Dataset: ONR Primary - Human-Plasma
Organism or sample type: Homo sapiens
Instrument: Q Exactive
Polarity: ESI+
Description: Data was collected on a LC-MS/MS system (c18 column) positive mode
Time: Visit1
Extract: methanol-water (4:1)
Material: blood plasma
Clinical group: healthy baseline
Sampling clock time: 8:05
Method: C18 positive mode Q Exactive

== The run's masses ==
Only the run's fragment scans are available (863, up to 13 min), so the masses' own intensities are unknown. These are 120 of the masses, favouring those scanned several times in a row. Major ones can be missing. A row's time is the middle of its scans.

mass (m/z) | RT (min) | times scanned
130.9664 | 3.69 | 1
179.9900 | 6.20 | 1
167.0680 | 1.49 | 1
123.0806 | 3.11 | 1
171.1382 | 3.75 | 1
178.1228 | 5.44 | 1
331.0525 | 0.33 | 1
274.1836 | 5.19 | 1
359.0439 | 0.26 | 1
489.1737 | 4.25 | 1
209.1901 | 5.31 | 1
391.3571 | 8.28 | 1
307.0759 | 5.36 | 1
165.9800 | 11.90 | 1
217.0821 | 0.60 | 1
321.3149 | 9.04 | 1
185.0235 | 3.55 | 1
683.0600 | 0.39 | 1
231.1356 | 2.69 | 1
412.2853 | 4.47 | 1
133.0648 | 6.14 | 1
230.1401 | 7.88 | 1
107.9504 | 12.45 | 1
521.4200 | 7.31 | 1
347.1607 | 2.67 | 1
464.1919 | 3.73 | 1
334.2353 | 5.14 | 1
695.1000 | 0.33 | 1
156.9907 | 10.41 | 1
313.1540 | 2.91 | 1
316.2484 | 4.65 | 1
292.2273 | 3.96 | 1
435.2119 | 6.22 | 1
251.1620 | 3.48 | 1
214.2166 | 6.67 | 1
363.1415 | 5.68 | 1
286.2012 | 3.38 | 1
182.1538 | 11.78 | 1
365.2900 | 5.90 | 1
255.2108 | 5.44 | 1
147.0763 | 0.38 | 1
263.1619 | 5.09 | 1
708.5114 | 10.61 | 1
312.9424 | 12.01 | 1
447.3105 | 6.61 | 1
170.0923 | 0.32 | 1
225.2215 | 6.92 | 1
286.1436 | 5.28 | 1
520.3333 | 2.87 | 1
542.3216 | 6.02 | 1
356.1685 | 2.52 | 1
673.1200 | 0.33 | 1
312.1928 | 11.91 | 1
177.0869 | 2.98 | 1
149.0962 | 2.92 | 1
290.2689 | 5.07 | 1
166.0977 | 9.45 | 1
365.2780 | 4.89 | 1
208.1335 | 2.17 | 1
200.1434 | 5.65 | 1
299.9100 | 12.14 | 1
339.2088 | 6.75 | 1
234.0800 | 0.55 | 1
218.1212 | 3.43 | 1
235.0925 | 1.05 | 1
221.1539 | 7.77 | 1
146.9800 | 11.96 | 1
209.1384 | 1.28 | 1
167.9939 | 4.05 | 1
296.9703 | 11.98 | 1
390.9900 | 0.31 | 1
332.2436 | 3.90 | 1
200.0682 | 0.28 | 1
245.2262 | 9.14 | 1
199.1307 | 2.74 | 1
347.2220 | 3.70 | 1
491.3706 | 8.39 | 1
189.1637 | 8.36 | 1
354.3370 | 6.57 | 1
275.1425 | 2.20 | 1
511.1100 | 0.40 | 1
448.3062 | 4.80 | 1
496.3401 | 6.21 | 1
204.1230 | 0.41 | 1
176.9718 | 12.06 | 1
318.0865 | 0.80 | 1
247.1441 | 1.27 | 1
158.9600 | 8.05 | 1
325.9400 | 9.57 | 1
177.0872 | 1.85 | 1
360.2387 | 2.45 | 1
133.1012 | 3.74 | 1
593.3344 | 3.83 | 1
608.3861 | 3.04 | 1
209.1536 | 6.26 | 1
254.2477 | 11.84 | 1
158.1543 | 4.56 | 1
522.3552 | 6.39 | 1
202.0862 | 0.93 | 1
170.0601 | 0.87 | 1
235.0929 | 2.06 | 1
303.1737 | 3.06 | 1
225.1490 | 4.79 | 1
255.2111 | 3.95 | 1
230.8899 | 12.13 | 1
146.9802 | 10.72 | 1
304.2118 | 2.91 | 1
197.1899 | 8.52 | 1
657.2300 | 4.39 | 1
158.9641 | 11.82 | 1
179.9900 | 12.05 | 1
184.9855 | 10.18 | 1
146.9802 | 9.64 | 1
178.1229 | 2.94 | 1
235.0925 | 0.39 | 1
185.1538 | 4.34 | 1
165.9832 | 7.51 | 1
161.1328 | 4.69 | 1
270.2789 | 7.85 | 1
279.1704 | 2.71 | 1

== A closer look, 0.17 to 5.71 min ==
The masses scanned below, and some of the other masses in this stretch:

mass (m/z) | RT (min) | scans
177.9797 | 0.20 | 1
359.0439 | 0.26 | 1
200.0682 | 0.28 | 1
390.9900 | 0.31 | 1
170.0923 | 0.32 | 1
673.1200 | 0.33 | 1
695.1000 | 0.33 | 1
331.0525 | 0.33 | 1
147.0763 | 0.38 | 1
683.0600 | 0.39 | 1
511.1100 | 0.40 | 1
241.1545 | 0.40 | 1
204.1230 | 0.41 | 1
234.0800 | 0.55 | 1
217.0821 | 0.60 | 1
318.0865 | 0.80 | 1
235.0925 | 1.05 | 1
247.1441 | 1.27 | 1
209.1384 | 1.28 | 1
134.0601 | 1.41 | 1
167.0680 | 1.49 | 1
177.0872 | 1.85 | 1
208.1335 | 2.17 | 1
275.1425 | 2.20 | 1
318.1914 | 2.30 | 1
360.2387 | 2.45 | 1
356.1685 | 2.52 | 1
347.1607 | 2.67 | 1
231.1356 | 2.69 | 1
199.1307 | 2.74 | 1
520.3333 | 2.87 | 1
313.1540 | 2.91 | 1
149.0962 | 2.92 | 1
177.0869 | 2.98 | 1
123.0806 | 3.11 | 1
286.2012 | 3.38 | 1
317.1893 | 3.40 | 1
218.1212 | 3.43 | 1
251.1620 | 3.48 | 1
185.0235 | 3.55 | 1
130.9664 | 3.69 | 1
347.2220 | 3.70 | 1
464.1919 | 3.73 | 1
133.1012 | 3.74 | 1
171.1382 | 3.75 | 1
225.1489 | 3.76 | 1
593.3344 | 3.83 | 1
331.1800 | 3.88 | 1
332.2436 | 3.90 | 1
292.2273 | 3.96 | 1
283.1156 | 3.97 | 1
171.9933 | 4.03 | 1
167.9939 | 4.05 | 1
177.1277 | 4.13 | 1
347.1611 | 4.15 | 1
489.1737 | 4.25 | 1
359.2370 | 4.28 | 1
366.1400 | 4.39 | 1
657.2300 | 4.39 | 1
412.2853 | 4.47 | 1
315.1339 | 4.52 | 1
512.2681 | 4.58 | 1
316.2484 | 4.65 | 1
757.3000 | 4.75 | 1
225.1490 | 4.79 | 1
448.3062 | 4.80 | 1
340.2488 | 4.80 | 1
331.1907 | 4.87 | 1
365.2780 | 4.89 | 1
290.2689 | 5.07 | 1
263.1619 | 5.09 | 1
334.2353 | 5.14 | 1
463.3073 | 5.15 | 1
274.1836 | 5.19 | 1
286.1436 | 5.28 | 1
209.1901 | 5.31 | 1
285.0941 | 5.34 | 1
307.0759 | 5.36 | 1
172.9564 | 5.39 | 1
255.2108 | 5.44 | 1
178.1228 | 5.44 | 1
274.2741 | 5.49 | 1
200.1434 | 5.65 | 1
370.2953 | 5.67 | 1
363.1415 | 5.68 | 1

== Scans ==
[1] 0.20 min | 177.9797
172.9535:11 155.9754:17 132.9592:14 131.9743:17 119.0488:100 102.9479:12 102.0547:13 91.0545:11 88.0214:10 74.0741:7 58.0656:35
Neutral losses: CH3NO to 132.9592, CH2O2 to 131.9743, C2H5NO2 to 102.9479. Formula: undetermined. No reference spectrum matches.

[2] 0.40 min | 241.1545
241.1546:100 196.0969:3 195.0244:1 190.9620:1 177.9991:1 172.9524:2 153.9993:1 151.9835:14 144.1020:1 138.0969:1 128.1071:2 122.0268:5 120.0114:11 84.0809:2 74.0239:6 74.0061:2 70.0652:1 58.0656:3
Best ion formula, uncertain: C12H21N2O3+. This ion alone may not settle the call.

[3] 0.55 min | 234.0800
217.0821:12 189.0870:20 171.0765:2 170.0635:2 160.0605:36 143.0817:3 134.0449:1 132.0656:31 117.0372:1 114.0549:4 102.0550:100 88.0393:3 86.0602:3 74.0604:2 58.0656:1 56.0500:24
Tentative formulas, best first: C9H16NO4S+ 0.60. Assuming C9H16NO4S+: fragments: 160.0605 C6H10NO4+, 132.0656 C5H10NO3+, 114.0549 C5H8NO2+, 102.0550 C4H8NO2+, 56.0500 C3H6N+. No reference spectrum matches.

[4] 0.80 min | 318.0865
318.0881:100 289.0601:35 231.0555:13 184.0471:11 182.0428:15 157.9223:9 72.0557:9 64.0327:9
Fragments with one fitting formula: 72.0557 C2H6N3+. Tentative formulas, best first: C10H16N5O5S+ 0.14. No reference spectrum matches.

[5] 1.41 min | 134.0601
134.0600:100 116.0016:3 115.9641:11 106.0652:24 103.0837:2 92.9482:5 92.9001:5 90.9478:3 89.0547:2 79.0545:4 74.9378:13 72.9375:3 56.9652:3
The ion is C8H8NO+.

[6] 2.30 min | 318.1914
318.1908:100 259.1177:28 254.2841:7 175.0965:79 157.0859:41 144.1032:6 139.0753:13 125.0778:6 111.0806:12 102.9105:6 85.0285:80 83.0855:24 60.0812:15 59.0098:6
A weak lead: CAR 8:1;O2, C15H27NO6, [M+H]+.
Peaks:
  60.0812 C3H10N+
  83.0855 C6H11+
  85.0285 C4H5O2+
  111.0806 C7H11O+
  139.0753 C8H11O2+
  157.0859 C8H13O3+
  175.0965 C8H15O4+
  259.1177 C12H19O6+
  318.1908 precursor

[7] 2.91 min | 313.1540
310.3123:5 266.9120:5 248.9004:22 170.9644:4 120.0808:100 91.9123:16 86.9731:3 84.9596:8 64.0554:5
Likely Phe-Phe, NC(Cc1ccccc1)C(=O)NC(Cc1ccccc1)C(=O)O or a close isomer (C18H20N2O3, [M+H]+). Class: Carboxylic acids and derivatives.
Peaks:
  120.0808 C8H10N+

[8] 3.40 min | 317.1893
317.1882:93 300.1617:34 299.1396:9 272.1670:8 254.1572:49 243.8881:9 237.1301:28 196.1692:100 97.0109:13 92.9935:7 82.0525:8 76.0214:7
C15H29N2O3S+; most likely C15H28N2O3S as [M+H]+. No structure assigned. Class: Carboxylic acids and derivatives. A better scan would help confirm this.
Peaks:
  76.0214 C2H6NS+
  97.0109 C5H5S+
  196.1692 C12H22NO+
  237.1301 C14H21OS+
  254.1572 C14H24NOS+
  272.1670 C14H26NO2S+
  300.1617 C15H26NO3S+
  317.1882 precursor

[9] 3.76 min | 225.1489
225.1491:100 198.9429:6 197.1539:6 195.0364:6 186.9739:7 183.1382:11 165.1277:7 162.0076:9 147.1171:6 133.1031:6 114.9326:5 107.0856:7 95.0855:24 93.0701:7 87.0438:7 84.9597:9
Best ion formula, uncertain: C13H21O3+.
Peaks:
  87.0438 C4H7O2+
  93.0701 C7H9+
  95.0855 C7H11+
  107.0856 C8H11+
  147.1171 C11H15+
  165.1277 C11H17O+
  183.1382 C11H19O2+
  197.1539 C12H21O2+
  225.1491 precursor

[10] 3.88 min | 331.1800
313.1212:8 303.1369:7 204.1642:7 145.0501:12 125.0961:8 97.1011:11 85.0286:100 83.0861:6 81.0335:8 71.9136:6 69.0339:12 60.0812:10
Fragments with one fitting formula: 125.0961 C8H13O+, 97.1011 C7H13+, 85.0286 C4H5O2+, 83.0861 C6H11+, 81.0335 C5H5O+, 69.0339 C4H5O+, 60.0812 C3H10N+. Tentative formulas, best first: C14H27N4O3S+ 0.12. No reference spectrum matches.

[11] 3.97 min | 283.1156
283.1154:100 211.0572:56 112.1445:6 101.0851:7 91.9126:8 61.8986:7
Best ion formula, uncertain: C12H20NaO6+.
Peaks:
  211.0572 C8H12NaO5+
  283.1154 precursor

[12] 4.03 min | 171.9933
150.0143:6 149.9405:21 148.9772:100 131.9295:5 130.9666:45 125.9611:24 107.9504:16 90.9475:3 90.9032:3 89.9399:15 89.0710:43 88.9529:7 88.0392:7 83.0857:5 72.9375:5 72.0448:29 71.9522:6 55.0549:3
Reads as inorganic or metal-containing ion.

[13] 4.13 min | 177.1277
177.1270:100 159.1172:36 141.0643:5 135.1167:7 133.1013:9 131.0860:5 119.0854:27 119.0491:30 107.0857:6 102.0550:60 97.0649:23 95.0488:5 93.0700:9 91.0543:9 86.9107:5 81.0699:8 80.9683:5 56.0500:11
The ion is C12H17O+.
Peaks:
  81.0699 C6H9+
  91.0543 C7H7+
  93.0700 C7H9+
  95.0488 C6H7O+
  97.0649 C6H9O+
  107.0857 C8H11+
  119.0491 C8H7O+
  119.0854 C9H11+
  131.0860 C10H11+
  133.1013 C10H13+
  135.1167 C10H15+
  159.1172 C12H15+
  177.1270 precursor

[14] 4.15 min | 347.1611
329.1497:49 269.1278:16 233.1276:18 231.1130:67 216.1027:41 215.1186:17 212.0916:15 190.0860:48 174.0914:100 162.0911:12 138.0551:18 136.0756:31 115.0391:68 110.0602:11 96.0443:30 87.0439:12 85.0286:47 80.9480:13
C18H23N2O5+; most likely C18H22N2O5 as [M+H]+. No structure assigned.
Peaks:
  85.0286 C4H5O2+
  87.0439 C4H7O2+
  96.0443 C5H6NO+
  110.0602 C6H8NO+
  115.0391 C5H7O3+
  136.0756 C8H10NO+
  138.0551 C7H8NO2+
  162.0911 C10H12NO+
  174.0914 C11H12NO+
  190.0860 C11H12NO2+
  212.0916 C10H14NO4+
  215.1186 C13H15N2O+
  216.1027 C13H14NO2+
  231.1130 C13H15N2O2+
  233.1276 C13H17N2O2+
  269.1278 C16H17N2O2+
  329.1497 C18H21N2O4+

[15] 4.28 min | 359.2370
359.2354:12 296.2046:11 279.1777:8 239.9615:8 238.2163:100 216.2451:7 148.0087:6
C18H35N2O3S+; most likely C18H34N2O3S as [M+H]+. No structure assigned. Class: Carboxylic acids and derivatives.
Peaks:
  238.2163 C15H28NO+
  279.1777 C17H27OS+
  296.2046 C17H30NOS+
  359.2354 precursor

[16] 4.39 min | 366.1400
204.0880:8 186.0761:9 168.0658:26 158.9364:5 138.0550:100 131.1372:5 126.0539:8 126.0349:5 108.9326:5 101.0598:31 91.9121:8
Tentatively Gal.beta.1-4GlcNAc, CC(=O)NC1C(O)OC(CO)C(OC2OC(CO)C(O)C(O)C2O)C1O or a related isomer (C14H25NO11, [M+H-H2O]+). Class: Organooxygen compounds.
Peaks:
  101.0598 C5H9O2+
  138.0550 C7H8NO2+
  168.0658 C8H10NO3+
  186.0761 C8H12NO4+

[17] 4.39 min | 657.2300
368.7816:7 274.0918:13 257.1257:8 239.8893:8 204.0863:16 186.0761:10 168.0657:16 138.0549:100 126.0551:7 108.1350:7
Fragments with one fitting formula: 168.0657 C8H10NO3+, 138.0549 C7H8NO2+, 126.0551 C6H8NO2+. Tentative formulas, best first: C32H37N2O13+ 0.20. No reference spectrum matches.

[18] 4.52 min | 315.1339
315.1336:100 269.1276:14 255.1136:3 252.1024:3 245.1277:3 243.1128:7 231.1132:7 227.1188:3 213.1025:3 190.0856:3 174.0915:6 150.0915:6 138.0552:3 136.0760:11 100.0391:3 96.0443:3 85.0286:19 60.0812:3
C17H19N2O4+; most likely C17H18N2O4 as [M+H]+. No structure assigned. A better scan would help confirm this.
Peaks:
  60.0812 C3H10N+
  85.0286 C4H5O2+
  96.0443 C5H6NO+
  100.0391 C4H6NO2+
  136.0760 C8H10NO+
  138.0552 C7H8NO2+
  150.0915 C9H12NO+
  174.0915 C11H12NO+
  190.0856 C11H12NO2+
  213.1025 C13H13N2O+
  227.1188 C14H15N2O+
  231.1132 C13H15N2O2+
  243.1128 C14H15N2O2+
  245.1277 C14H17N2O2+
  252.1024 C16H14NO2+
  255.1136 C15H15N2O2+
  269.1276 C16H17N2O2+
  315.1336 precursor

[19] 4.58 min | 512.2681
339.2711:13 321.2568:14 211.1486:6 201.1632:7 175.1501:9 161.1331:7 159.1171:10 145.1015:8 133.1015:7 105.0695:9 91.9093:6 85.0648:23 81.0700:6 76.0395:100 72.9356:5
Best ion formula, uncertain: C26H42NO7S+. Class: Steroids and steroid derivatives.
Peaks:
  76.0395 C2H6NO2+
  81.0700 C6H9+
  85.0648 C5H9O+
  105.0695 C8H9+
  133.1015 C10H13+
  145.1015 C11H13+
  159.1171 C12H15+
  161.1331 C12H17+
  201.1632 C15H21+
  211.1486 C16H19+
  321.2568 C24H33+
  339.2711 C21H39OS+
Candidates, with the chance of each:
  CC(CCC(=O)NCC(=O)O)C1CCC2C3CC=C4CC(OS(=O)(=O)O)CCC4(C)C3CCC12C as [M+H]+: 27%
  CC(CCC(=O)NCC(=O)O)C1CCC2C3C(O)CC4CC(OS(=O)(=O)O)CCC4(C)C3CCC12C as [M+H-H2O]+: 5%
  something else: 68%

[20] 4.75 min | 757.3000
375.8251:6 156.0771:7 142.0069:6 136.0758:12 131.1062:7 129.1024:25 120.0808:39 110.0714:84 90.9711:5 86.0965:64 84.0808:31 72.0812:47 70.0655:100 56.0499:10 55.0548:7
Fragments with one fitting formula: 156.0771 C6H10N3O2+, 136.0758 C8H10NO+, 129.1024 C6H13N2O+, 120.0808 C8H10N+, 110.0714 C5H8N3+, 86.0965 C5H12N+, 84.0808 C5H10N+, 72.0812 C4H10N+, 70.0655 C4H8N+, 56.0499 C3H6N+, 55.0548 C4H7+. Tentative formulas, best first: C29H49N4O19+ 0.08. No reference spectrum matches.

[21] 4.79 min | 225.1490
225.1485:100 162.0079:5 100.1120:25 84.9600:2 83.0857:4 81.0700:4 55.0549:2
Fragments with one fitting formula: 100.1120 C6H14N+, 83.0857 C6H11+, 81.0700 C6H9+. Formula: undetermined. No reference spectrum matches.

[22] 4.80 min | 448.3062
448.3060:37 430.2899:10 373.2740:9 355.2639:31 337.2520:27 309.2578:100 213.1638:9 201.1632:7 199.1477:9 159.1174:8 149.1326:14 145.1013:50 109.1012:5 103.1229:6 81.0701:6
The ion is C26H42NO5+. Class: Steroids and steroid derivatives.
Peaks:
  81.0701 C6H9+
  109.1012 C8H13+
  145.1013 C11H13+
  149.1326 C11H17+
  159.1174 C12H15+
  199.1477 C15H19+
  201.1632 C15H21+
  213.1638 C16H21+
  309.2578 C23H33+
  337.2520 C24H33O+
  355.2639 C24H35O2+
  373.2740 C24H37O3+
  448.3060 precursor

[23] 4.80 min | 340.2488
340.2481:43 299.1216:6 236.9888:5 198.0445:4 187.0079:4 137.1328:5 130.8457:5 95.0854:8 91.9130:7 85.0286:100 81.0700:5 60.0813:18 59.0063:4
The ion is C19H34NO4+. Class: Fatty Acyls.
Peaks:
  60.0813 C3H10N+
  81.0700 C6H9+
  85.0286 C4H5O2+
  95.0854 C7H11+
  137.1328 C10H17+
  340.2481 precursor

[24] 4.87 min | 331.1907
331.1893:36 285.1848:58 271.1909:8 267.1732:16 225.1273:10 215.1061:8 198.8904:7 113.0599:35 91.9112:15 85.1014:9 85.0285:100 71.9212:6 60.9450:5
The ion is C20H27O4+.
Peaks:
  85.0285 C4H5O2+
  85.1014 C6H13+
  113.0599 C6H9O2+
  215.1061 C14H15O2+
  225.1273 C16H17O+
  285.1848 C19H25O2+
  331.1893 precursor

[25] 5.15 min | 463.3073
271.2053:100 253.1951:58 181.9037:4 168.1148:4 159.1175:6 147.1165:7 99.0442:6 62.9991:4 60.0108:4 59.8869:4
C27H43O6+; most likely C27H42O6 as [M+H]+. No structure assigned.
Peaks:
  99.0442 C5H7O2+
  147.1165 C11H15+
  159.1175 C12H15+
  253.1951 C19H25+
  271.2053 C19H27O+

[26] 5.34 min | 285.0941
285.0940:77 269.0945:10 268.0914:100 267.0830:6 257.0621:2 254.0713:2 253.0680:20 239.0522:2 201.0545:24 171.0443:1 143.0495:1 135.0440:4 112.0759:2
Neutral losses: CH4O to 253.0680. Tentative formulas, best first: C11H18NaO7+ 0.50; C17H17O2S+ 0.31. The first would be C11H18O7 as [M+Na]+. Assuming C11H18NaO7+: fragment formulas: 267.0830 C11H16NaO6+, 253.0680 C10H14NaO6+. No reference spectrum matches.

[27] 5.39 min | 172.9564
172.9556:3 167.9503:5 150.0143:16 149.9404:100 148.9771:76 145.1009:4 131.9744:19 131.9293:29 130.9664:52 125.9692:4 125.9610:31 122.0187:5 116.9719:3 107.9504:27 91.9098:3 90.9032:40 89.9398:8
Reads as inorganic or metal-containing ion.

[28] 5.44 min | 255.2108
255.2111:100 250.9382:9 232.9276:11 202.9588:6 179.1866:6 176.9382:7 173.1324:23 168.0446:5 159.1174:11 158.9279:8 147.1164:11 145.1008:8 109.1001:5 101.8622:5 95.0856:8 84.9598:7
Best ion formula, uncertain: C19H27+. A better scan would help confirm this.

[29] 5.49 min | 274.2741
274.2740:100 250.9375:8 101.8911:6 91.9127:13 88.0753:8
The ion is C16H36NO2+.

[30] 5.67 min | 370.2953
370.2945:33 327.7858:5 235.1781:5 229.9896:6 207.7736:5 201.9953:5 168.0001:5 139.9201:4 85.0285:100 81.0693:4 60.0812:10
C21H40NO4+; most likely C21H40NO4 as [M]+. No structure assigned. Class: Fatty Acyls.
Peaks:
  60.0812 C3H10N+
  85.0285 C4H5O2+
  370.2945 precursor

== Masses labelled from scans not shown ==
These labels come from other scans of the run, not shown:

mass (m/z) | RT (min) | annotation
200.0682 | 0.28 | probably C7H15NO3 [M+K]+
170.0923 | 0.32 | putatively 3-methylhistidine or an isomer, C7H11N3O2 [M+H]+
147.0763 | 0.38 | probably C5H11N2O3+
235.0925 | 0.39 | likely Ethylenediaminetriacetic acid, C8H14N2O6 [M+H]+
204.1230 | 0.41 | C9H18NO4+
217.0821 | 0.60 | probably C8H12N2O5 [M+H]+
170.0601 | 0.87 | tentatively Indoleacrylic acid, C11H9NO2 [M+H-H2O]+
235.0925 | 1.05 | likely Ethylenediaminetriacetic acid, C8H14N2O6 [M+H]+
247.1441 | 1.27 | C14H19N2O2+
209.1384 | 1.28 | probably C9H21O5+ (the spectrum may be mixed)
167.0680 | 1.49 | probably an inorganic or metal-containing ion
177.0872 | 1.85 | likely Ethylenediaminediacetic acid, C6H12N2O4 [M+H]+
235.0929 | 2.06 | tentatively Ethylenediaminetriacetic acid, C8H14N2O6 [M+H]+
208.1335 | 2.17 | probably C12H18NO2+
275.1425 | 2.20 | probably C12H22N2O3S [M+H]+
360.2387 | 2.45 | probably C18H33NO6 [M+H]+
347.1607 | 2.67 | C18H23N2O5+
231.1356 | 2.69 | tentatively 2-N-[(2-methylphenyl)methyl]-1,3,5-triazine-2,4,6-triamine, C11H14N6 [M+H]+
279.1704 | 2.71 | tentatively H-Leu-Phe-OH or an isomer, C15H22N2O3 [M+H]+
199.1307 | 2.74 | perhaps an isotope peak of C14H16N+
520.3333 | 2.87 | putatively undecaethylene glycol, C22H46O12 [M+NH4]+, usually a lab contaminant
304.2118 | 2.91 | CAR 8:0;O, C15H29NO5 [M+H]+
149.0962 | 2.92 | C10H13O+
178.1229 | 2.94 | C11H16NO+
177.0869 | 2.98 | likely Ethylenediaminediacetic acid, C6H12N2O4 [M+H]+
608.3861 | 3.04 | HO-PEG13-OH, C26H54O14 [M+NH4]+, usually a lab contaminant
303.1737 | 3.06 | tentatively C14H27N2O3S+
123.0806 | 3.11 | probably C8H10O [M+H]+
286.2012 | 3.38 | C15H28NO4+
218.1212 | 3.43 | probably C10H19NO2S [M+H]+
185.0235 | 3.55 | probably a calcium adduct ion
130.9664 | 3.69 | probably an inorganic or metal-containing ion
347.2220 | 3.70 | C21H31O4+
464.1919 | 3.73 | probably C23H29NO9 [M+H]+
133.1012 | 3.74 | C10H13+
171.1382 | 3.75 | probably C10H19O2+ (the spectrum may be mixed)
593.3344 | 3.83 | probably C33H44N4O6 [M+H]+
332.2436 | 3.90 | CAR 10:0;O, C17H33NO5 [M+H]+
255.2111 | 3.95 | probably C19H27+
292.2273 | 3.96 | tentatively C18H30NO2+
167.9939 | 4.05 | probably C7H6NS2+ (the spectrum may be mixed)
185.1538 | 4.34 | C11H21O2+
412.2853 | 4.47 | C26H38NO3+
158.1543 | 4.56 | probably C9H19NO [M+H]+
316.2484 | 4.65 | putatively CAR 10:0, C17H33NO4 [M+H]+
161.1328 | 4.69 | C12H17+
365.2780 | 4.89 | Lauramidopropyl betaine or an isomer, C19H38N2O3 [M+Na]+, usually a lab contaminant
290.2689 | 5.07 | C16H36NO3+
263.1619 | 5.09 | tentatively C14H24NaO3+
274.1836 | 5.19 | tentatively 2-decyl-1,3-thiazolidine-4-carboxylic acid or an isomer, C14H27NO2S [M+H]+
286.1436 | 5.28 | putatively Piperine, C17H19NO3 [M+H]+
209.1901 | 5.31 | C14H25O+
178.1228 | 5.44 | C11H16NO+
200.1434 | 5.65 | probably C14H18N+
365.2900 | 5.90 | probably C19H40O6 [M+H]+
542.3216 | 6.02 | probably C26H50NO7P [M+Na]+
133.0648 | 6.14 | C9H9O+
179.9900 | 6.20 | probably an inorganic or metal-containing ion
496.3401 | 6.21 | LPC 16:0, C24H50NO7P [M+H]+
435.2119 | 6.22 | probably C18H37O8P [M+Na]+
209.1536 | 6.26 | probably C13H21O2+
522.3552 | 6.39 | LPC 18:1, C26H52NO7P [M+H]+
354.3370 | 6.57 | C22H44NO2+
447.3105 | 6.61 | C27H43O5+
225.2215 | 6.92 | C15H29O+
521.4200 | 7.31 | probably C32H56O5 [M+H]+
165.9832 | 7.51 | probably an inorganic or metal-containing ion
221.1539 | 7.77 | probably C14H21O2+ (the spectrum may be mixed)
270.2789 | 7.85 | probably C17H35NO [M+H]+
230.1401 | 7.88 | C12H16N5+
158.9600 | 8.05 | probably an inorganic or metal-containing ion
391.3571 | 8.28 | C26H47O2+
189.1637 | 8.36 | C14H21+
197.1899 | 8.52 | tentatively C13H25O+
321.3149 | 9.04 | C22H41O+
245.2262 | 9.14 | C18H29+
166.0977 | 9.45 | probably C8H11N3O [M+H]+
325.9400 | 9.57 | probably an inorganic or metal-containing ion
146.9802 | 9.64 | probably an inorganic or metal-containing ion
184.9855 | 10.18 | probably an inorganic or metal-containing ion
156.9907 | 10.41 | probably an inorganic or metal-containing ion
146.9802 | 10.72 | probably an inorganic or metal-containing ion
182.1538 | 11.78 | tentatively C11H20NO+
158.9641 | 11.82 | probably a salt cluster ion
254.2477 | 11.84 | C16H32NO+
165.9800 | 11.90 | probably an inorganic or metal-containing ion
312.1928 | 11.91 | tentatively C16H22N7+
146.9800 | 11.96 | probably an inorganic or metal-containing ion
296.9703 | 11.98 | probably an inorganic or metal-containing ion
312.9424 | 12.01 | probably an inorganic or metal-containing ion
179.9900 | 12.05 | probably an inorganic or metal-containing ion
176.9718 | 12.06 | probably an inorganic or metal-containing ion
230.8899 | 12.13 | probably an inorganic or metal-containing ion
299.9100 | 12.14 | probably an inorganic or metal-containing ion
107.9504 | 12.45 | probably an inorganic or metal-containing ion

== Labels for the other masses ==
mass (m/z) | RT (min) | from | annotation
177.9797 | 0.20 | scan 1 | no label
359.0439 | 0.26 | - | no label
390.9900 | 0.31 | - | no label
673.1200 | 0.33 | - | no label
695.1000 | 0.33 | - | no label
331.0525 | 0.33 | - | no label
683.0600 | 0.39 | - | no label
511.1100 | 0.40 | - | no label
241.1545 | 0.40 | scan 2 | tentatively C12H21N2O3+
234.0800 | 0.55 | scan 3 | no label
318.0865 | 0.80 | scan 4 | no label
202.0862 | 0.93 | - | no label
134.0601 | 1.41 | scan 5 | probably C8H8NO+
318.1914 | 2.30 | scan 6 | tentatively CAR 8:1;O2, C15H27NO6 [M+H]+
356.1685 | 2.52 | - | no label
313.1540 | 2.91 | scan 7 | likely Phe-Phe or an isomer, C18H20N2O3 [M+H]+
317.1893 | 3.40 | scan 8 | probably C15H28N2O3S [M+H]+
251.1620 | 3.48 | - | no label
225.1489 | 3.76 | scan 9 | tentatively C13H21O3+
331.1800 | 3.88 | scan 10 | no label
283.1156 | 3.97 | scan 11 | tentatively C12H20NaO6+
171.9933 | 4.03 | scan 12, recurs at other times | probably an inorganic or metal-containing ion (perhaps background, or a peak's tail)
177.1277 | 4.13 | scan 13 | C12H17O+
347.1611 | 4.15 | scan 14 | probably C18H22N2O5 [M+H]+
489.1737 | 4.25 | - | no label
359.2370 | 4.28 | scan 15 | probably C18H34N2O3S [M+H]+
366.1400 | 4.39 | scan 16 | tentatively Gal.beta.1-4GlcNAc or an isomer, C14H25NO11 [M+H-H2O]+
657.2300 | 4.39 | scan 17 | no label
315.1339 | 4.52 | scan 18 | probably C17H18N2O4 [M+H]+
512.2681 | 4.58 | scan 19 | tentatively C26H42NO7S+
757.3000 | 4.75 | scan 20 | no label
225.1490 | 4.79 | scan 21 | no label
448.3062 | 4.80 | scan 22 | C26H42NO5+
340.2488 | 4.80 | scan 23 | C19H34NO4+
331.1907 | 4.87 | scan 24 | C20H27O4+
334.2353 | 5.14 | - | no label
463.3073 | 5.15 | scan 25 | probably C27H42O6 [M+H]+
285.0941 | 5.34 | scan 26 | no label
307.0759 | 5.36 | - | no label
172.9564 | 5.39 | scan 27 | probably an inorganic or metal-containing ion
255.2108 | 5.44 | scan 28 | tentatively C19H27+
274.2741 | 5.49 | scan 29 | probably C16H36NO2+
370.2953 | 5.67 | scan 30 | probably C21H40NO4 [M]+
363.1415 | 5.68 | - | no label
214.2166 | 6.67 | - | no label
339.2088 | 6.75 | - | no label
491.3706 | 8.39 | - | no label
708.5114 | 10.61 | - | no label